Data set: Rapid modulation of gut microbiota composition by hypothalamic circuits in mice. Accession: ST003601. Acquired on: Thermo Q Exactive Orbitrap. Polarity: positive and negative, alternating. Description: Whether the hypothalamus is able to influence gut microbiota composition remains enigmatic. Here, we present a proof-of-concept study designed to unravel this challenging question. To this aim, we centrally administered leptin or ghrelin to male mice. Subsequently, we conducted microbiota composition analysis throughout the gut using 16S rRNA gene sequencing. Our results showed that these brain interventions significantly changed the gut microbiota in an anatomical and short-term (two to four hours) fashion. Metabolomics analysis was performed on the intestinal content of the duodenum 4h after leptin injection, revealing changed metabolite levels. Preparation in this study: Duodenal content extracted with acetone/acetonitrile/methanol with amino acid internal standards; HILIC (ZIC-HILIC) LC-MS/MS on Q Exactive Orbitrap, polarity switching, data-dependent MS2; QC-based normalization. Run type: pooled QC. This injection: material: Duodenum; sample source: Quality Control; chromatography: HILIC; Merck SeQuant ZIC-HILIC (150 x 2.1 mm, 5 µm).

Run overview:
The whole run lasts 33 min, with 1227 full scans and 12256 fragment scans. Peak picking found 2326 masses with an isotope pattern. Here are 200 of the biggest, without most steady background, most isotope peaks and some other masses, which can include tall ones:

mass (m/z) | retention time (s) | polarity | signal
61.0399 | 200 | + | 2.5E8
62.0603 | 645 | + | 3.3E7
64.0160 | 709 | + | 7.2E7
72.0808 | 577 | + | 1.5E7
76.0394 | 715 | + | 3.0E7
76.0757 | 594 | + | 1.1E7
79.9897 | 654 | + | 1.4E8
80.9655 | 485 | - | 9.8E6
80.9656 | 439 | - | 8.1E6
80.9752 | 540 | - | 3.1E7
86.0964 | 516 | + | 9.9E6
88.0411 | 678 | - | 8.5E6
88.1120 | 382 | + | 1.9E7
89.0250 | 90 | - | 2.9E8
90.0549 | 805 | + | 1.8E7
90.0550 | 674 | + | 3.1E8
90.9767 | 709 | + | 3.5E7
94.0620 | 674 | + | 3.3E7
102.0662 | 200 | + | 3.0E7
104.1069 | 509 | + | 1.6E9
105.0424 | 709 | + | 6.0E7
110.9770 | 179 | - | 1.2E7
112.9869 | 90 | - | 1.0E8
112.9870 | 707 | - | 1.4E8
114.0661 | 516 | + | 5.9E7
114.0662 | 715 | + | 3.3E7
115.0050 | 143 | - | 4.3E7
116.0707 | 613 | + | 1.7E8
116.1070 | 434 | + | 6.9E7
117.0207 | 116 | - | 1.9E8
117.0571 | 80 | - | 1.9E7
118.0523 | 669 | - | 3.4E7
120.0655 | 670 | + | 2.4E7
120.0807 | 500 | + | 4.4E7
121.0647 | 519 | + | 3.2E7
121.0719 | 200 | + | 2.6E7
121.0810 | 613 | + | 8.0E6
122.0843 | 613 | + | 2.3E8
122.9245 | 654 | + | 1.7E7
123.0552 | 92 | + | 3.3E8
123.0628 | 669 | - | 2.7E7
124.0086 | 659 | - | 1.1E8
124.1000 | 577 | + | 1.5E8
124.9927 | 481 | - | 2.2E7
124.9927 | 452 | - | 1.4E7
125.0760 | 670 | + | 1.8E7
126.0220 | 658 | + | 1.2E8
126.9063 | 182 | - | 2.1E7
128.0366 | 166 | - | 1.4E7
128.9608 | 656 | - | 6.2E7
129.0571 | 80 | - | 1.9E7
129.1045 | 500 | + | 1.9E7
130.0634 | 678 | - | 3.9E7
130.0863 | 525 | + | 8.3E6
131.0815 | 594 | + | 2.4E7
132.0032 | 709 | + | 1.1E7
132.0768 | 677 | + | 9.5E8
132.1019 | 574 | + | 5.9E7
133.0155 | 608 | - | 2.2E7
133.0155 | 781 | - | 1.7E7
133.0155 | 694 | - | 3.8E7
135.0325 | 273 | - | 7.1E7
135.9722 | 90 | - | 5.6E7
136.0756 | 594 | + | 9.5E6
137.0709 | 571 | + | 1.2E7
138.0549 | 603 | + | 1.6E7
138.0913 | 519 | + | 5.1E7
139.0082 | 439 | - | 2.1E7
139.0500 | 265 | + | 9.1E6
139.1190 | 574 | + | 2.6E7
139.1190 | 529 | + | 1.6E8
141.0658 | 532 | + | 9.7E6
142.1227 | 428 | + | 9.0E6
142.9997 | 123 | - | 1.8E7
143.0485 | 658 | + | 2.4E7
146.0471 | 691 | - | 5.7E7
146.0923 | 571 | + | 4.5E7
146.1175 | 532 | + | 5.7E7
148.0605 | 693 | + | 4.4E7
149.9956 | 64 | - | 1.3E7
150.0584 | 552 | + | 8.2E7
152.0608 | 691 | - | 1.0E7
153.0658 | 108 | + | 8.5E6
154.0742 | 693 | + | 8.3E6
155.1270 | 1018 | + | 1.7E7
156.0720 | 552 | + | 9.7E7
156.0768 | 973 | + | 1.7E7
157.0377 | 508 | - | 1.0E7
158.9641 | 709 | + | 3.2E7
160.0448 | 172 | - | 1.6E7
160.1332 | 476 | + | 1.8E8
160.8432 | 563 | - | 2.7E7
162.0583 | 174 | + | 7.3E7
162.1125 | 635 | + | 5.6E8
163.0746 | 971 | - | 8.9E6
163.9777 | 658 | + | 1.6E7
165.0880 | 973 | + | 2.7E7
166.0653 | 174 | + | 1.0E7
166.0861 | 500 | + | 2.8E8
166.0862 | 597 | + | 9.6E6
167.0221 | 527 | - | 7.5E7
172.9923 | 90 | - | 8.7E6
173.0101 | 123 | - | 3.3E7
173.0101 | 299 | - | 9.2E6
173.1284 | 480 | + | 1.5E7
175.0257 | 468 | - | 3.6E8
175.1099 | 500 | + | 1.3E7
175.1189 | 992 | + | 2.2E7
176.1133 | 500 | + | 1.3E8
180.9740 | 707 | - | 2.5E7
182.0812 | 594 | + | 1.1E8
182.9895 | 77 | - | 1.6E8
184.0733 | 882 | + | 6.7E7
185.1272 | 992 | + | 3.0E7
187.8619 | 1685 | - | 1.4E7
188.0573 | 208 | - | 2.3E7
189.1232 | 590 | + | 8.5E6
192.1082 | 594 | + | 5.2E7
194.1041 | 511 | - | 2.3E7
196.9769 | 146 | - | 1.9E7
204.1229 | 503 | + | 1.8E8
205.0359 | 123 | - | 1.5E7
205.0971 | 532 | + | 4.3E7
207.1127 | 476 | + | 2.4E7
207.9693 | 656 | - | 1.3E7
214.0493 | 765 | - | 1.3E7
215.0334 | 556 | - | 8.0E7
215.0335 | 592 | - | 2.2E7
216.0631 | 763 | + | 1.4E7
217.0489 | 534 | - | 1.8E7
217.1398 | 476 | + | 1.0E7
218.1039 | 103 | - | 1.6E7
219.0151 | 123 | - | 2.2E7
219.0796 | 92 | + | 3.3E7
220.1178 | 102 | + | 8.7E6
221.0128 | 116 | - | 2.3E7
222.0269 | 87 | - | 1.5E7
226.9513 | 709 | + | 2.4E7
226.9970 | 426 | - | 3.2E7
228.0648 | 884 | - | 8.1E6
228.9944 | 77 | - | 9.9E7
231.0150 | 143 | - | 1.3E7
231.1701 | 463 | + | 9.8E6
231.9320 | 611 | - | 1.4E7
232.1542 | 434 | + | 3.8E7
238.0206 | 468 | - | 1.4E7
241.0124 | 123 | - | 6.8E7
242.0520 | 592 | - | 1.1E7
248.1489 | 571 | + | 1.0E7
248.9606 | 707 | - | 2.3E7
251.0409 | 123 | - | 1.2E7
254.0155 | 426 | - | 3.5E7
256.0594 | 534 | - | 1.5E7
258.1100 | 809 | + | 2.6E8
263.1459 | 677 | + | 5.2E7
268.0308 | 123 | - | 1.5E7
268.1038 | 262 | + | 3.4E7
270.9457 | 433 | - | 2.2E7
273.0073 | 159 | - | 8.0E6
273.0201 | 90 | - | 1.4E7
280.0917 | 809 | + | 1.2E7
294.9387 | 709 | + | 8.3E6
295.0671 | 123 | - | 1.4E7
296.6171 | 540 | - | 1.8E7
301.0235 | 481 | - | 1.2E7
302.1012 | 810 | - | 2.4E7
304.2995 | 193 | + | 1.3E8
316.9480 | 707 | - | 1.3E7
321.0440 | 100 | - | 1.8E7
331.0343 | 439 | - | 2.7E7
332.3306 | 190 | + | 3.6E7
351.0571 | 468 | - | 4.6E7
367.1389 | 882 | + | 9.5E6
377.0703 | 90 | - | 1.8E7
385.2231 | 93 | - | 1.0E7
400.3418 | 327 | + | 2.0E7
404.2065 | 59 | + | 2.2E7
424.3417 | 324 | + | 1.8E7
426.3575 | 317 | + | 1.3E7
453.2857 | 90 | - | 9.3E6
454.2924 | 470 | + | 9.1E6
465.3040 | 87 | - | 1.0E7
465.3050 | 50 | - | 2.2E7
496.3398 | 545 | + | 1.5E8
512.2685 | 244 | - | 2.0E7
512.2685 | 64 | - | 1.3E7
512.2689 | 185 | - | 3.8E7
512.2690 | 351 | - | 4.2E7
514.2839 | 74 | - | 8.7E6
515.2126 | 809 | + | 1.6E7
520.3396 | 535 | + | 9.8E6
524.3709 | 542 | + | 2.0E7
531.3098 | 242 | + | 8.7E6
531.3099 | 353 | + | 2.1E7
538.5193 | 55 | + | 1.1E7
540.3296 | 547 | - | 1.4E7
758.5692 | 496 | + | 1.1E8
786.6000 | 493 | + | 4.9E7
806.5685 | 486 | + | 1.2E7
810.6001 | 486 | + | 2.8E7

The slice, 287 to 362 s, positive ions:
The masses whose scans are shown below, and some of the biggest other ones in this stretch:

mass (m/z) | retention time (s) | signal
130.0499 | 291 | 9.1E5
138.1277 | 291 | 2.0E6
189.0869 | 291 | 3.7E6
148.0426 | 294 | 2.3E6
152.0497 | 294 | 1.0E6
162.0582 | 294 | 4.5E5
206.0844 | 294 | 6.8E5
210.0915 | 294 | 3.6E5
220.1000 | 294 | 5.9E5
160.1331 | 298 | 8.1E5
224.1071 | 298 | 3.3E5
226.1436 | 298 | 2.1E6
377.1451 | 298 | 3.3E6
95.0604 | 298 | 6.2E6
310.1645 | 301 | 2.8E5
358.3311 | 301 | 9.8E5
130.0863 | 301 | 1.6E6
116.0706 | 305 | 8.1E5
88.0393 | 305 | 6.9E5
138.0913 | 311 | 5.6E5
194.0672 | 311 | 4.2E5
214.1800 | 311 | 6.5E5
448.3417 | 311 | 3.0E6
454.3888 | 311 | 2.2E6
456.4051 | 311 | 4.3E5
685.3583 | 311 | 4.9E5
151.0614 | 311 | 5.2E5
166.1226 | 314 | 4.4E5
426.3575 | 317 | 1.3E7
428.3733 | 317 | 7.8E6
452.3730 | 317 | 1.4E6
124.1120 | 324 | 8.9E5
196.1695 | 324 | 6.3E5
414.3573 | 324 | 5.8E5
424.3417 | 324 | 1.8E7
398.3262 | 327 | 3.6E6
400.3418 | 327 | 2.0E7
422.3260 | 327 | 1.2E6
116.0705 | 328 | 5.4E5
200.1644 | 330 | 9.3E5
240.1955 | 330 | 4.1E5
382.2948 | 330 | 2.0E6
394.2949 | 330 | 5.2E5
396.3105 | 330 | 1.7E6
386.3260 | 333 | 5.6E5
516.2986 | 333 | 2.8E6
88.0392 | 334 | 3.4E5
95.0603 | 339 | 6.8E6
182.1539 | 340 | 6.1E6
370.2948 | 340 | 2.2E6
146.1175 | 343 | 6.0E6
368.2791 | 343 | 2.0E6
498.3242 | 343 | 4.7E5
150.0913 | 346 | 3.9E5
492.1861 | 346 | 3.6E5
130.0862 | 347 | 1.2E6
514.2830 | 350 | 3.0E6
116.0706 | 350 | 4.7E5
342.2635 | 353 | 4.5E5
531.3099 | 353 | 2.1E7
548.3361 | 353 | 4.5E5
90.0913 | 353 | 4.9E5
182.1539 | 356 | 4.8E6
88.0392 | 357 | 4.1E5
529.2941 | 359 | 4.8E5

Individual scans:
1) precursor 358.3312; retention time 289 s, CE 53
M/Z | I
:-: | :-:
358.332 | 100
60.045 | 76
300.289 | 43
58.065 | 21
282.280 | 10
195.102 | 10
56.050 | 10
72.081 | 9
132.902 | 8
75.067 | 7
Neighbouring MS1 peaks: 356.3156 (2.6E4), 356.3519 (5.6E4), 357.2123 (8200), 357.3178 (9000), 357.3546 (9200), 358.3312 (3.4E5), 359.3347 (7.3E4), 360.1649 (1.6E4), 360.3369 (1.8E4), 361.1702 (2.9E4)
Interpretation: Composition C21H44NO3+; not identified further.
Chance of each structure for C21H43NO3 [M+H]+: CCCCCCCCCCCCCCC1OC(C)(C)OC1C(N)CO (0.07); CCCCCCCCCCCCCCC(O)C1OC(C)(C)OCC1N (0.06); something else (0.87)

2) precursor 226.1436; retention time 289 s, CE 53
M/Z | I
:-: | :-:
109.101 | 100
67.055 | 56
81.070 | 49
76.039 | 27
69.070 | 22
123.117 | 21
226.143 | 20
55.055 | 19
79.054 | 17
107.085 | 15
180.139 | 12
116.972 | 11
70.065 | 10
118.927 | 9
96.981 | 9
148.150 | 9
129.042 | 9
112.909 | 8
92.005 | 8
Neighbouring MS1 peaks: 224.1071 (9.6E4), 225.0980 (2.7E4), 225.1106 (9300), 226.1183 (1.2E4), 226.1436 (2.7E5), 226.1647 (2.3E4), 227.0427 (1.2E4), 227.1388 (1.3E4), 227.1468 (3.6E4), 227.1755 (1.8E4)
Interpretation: Composition C12H20NO3+; not identified further. Likely class: Carboxylic acids and derivatives.

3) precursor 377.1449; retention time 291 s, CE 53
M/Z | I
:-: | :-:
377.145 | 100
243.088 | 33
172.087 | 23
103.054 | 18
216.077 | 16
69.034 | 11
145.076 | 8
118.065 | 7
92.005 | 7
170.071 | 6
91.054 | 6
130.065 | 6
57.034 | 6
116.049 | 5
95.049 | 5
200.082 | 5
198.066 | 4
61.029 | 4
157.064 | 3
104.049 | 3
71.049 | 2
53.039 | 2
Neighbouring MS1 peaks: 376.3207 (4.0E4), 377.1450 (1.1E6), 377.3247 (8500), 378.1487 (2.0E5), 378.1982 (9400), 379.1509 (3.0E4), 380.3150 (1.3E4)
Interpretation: C17H20N4O6, seen as [M+H]+. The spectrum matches Riboflavin, Cc1cc2nc3c(=O)[nH]c(=O)nc-3n(CC(O)C(O)C(O)CO)c2cc1C (MSI level 2). Compound class: Organoheterocyclic compounds > Pteridines and derivatives.

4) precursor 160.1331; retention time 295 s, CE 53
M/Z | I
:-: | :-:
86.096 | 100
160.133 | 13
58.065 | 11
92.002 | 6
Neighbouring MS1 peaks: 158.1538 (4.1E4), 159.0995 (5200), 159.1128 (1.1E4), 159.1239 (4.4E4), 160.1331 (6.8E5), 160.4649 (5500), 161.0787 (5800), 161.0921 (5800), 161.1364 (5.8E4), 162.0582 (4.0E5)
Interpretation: Composition C8H18NO2+; not identified further.

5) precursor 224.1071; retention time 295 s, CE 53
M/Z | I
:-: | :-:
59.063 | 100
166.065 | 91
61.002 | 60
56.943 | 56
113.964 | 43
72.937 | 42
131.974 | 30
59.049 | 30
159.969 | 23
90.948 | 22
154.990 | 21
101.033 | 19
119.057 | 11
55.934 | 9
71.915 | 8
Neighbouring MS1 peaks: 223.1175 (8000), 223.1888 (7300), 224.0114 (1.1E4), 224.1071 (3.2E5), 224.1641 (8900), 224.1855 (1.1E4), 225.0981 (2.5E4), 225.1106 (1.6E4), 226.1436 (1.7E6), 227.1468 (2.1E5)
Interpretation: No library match. No confident formula.

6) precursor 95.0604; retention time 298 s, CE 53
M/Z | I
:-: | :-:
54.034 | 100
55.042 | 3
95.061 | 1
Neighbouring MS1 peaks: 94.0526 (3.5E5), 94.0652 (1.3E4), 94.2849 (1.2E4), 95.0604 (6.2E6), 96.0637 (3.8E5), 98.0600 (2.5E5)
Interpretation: Composition C5H7N2+; not identified further.

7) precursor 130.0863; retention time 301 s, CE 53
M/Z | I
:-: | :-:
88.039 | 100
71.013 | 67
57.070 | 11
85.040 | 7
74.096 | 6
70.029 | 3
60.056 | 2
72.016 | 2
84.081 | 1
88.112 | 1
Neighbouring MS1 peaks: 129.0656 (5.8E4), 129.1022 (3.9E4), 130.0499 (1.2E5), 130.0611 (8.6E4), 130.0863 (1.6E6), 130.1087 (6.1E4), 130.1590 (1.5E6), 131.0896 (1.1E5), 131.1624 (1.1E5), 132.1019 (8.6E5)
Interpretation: Ion C6H12NO2+, likely [M+H]+ of C6H11NO2; structure open.
Chance of each structure for C6H11NO2 [M+H]+: CC(C)NC(=O)C=CO (in silico) (0.09); 3-propoxyprop-2-enamide, CCCOC=CC(N)=O (0.03); 3-hydroxy-N-propylprop-2-enamide, CCCNC(=O)C=CO (0.03); something else (0.85)

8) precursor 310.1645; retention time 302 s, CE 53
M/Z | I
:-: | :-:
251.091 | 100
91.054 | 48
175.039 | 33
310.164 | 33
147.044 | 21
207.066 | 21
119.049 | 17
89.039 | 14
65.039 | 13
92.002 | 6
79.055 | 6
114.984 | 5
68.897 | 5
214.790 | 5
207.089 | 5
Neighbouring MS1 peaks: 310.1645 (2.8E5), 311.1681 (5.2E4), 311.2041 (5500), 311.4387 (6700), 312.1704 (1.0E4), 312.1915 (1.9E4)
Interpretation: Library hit: Sinapine; C16H24NO5; [M]+; COc1cc(C=CC(=O)OCC[N+](C)(C)C)cc(OC)c1O.

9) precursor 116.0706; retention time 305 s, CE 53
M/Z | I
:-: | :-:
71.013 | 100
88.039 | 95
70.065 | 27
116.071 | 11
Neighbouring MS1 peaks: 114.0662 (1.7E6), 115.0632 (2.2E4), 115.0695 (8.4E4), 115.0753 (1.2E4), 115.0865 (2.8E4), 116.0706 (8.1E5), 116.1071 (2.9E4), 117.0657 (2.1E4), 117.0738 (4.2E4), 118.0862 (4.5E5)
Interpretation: Ion C5H10NO2+, likely [M+H]+ of C5H9NO2; structure open.

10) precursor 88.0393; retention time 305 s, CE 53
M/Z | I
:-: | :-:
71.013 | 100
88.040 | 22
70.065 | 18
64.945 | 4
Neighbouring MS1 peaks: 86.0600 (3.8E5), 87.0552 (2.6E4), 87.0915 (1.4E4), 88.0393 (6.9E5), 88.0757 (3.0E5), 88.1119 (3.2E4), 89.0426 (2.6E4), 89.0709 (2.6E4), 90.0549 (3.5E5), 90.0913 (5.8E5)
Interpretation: Composition C3H6NO2+; not identified further.

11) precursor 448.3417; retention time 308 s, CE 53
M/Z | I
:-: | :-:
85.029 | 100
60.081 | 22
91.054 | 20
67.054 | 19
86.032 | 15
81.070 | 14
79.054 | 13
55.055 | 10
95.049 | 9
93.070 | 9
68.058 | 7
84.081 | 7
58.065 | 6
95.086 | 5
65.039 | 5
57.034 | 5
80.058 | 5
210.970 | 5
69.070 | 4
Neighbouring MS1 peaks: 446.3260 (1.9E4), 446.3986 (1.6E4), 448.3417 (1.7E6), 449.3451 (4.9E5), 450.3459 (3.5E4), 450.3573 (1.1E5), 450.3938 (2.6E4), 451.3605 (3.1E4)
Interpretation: Tentative: CAR 20:4 (C27H45NO4, [M+H]+).

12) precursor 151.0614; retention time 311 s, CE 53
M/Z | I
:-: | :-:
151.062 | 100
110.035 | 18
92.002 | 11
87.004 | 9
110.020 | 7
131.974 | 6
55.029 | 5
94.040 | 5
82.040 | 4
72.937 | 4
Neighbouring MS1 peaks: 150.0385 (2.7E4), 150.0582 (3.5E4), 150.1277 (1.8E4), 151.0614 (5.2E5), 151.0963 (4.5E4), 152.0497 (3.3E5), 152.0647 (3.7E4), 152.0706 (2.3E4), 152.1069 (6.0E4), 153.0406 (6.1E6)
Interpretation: Composition C6H7N4O+; not identified further. Likely class: Imidazopyrimidines.

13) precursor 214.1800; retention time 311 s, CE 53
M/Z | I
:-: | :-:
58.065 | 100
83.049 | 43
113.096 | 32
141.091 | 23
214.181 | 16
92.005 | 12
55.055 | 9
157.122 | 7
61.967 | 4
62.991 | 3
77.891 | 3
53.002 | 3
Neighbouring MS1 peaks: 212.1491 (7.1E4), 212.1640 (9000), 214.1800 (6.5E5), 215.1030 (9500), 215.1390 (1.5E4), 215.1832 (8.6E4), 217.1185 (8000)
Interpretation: Ion C12H24NO2+, likely [M+H]+ of C12H23NO2; structure open.

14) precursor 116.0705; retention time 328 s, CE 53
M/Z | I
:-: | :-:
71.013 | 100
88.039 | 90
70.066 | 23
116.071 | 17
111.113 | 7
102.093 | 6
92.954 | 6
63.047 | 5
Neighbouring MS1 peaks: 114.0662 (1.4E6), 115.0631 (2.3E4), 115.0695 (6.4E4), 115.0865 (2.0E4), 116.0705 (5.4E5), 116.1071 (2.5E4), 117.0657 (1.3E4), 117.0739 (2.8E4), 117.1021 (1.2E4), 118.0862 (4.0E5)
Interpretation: Ion C5H10NO2+, likely [M+H]+ of C5H9NO2; structure open.

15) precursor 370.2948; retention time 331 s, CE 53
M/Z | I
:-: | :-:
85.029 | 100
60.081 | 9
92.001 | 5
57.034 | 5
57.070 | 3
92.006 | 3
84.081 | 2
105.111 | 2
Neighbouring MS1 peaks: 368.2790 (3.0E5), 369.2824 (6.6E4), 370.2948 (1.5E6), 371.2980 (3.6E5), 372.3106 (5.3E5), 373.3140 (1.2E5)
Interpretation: Composition C21H40NO4+; not identified further. Likely class: Fatty Acyls.

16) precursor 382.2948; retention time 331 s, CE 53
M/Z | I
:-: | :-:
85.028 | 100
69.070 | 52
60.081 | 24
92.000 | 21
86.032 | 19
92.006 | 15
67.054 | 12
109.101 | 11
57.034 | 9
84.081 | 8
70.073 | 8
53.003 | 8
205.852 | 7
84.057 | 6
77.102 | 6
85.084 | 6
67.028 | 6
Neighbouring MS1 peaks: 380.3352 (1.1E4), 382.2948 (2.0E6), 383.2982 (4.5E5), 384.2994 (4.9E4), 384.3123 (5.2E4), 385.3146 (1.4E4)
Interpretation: Composition C22H40NO4+; not identified further. Likely class: Fatty Acyls.

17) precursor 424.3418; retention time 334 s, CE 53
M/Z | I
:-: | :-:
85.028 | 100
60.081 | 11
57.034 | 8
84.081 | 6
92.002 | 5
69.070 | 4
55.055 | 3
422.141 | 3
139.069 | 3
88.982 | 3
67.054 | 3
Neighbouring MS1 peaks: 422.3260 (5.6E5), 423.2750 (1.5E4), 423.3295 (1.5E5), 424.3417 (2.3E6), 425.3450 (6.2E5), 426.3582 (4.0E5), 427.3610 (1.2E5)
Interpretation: Composition C25H46NO4+; not identified further. Likely class: Fatty Acyls.

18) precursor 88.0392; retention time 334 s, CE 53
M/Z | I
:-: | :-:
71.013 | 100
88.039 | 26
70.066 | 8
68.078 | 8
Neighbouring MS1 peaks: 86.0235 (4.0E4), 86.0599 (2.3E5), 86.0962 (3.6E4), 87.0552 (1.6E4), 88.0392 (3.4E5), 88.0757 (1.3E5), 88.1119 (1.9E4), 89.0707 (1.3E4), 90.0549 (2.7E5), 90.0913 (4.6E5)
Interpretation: Composition C3H6NO2+; not identified further.

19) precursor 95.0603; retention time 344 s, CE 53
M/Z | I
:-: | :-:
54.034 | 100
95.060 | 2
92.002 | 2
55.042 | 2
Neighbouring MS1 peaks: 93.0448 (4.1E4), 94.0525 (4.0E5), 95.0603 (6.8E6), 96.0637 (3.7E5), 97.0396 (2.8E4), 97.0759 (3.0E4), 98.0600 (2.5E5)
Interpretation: Composition C5H7N2+; not identified further. May be an in-source fragment.

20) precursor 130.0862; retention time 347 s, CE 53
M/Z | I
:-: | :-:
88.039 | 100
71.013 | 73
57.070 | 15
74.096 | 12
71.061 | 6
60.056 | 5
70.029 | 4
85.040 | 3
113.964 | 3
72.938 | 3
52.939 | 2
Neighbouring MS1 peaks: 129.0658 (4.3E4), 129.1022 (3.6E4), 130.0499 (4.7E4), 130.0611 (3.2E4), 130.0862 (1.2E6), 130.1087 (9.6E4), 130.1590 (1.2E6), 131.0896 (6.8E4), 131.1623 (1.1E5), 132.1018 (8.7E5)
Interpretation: Ion C6H12NO2+, likely [M+H]+ of C6H11NO2; structure open.
Chance of each structure for C6H11NO2 [M+H]+: CC(C)NC(=O)C=CO (in silico) (0.09); 3-propoxyprop-2-enamide, CCCOC=CC(N)=O (0.03); 3-hydroxy-N-propylprop-2-enamide, CCCNC(=O)C=CO (0.03); something else (0.85)

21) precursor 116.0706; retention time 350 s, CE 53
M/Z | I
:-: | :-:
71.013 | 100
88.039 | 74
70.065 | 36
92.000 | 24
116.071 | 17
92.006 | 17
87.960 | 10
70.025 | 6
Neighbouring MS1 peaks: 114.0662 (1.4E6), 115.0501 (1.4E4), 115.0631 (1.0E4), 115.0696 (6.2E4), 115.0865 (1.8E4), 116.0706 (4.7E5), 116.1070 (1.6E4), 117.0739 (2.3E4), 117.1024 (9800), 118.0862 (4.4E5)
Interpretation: Ion C5H10NO2+, likely [M+H]+ of C5H9NO2; structure open.

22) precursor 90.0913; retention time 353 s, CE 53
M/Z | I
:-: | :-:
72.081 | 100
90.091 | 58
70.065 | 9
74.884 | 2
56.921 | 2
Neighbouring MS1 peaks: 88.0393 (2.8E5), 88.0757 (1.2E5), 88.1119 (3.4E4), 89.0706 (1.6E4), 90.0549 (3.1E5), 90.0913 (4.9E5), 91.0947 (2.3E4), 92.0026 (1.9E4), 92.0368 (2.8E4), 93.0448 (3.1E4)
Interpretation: Composition C4H12NO+; not identified further. Likely class: Organonitrogen compounds.
Chance of each structure for C4H11NO [M+H]+: Dimethylethanolamine, CN(C)CCO (0.21); 2-(ethylamino)ethanol, CCNCCO (0.03); something else (0.76)

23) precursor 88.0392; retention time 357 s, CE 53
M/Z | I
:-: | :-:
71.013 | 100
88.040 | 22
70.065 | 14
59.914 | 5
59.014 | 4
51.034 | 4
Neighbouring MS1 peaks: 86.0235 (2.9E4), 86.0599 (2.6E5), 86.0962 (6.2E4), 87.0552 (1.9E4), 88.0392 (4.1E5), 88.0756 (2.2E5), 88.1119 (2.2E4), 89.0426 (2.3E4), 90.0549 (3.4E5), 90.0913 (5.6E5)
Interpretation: Composition C3H6NO2+; not identified further.

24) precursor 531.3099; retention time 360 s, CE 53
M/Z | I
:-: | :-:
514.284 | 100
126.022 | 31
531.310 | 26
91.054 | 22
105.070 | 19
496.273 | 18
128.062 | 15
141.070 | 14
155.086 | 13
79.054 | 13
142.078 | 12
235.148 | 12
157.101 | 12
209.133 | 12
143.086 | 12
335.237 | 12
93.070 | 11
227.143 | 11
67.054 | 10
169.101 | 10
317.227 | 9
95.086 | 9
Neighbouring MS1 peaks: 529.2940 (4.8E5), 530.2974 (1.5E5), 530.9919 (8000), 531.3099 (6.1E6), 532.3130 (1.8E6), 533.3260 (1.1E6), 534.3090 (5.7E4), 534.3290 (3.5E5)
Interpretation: Best formula C26H43NO7S as [M+NH4]+; not identified further.

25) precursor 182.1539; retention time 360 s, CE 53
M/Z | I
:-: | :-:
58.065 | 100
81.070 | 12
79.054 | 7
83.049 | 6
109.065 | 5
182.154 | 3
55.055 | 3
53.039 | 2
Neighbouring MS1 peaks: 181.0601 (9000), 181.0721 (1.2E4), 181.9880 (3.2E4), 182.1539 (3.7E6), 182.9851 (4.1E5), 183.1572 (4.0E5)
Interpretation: Composition C11H20NO+; not identified further.

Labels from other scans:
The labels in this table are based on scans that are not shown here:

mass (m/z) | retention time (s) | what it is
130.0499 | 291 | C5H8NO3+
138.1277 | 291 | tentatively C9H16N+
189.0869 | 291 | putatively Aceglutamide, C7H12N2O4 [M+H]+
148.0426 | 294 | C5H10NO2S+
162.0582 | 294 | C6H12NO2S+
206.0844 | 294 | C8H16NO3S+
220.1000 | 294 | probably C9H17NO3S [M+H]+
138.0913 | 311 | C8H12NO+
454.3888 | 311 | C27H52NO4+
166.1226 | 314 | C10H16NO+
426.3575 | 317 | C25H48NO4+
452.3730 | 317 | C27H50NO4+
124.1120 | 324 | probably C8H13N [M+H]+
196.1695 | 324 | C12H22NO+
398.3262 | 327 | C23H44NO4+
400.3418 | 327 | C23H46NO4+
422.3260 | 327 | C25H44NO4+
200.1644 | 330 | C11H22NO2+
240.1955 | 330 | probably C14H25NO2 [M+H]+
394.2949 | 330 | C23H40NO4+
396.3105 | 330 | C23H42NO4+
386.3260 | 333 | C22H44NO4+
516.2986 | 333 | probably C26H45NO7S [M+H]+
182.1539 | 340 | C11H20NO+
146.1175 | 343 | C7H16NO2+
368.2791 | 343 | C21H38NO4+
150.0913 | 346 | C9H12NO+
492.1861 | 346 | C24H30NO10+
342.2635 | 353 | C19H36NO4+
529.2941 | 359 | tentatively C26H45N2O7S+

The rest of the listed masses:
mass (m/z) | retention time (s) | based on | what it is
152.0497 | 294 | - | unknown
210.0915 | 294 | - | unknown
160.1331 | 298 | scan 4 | C8H18NO2+
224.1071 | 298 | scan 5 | unknown
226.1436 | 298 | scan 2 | C12H20NO3+
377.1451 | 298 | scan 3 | putatively Riboflavin, C17H20N4O6 [M+H]+
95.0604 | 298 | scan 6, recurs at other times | C5H7N2+ (perhaps background, or a peak's tail)
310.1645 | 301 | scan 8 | putatively Sinapine, C16H24NO5 [M]+
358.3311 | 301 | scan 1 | C21H44NO3+
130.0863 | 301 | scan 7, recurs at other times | probably C6H11NO2 [M+H]+ (perhaps background, or a peak's tail)
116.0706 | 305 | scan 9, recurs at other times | probably C5H9NO2 [M+H]+ (perhaps background, or a peak's tail)
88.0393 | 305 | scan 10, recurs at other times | C3H6NO2+ (perhaps background, or a peak's tail)
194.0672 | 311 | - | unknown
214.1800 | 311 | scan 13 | probably C12H23NO2 [M+H]+
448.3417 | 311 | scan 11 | tentatively CAR 20:4 or an isomer, C27H45NO4 [M+H]+
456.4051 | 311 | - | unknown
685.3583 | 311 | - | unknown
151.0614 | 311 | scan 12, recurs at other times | C6H7N4O+ (perhaps background, or a peak's tail)
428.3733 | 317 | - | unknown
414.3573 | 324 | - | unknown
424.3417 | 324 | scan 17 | C25H46NO4+
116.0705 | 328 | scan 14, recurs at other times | probably C5H9NO2 [M+H]+ (perhaps background, or a peak's tail)
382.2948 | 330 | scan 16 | C22H40NO4+
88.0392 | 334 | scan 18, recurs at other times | C3H6NO2+ (perhaps background, or a peak's tail)
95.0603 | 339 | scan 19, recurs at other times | C5H7N2+ (perhaps background, or a peak's tail)
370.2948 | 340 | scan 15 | C21H40NO4+
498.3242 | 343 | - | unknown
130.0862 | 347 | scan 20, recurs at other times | probably C6H11NO2 [M+H]+ (perhaps background, or a peak's tail)
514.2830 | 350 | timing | probably [M+H]+ of the molecule that gives 531.3099 (C26H43NO7S)
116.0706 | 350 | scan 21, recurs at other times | probably C5H9NO2 [M+H]+ (perhaps background, or a peak's tail)
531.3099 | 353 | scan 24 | probably C26H43NO7S [M+NH4]+
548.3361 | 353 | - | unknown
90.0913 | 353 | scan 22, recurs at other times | C4H12NO+ (perhaps background, or a peak's tail)
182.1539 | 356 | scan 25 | C11H20NO+
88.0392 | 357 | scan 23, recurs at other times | C3H6NO2+ (perhaps background, or a peak's tail)

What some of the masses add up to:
- At 353 s, 2 masses probably come from one molecule, C26H43NO7S: 531.3099 [M+NH4]+ and 514.2830 [M+H]+.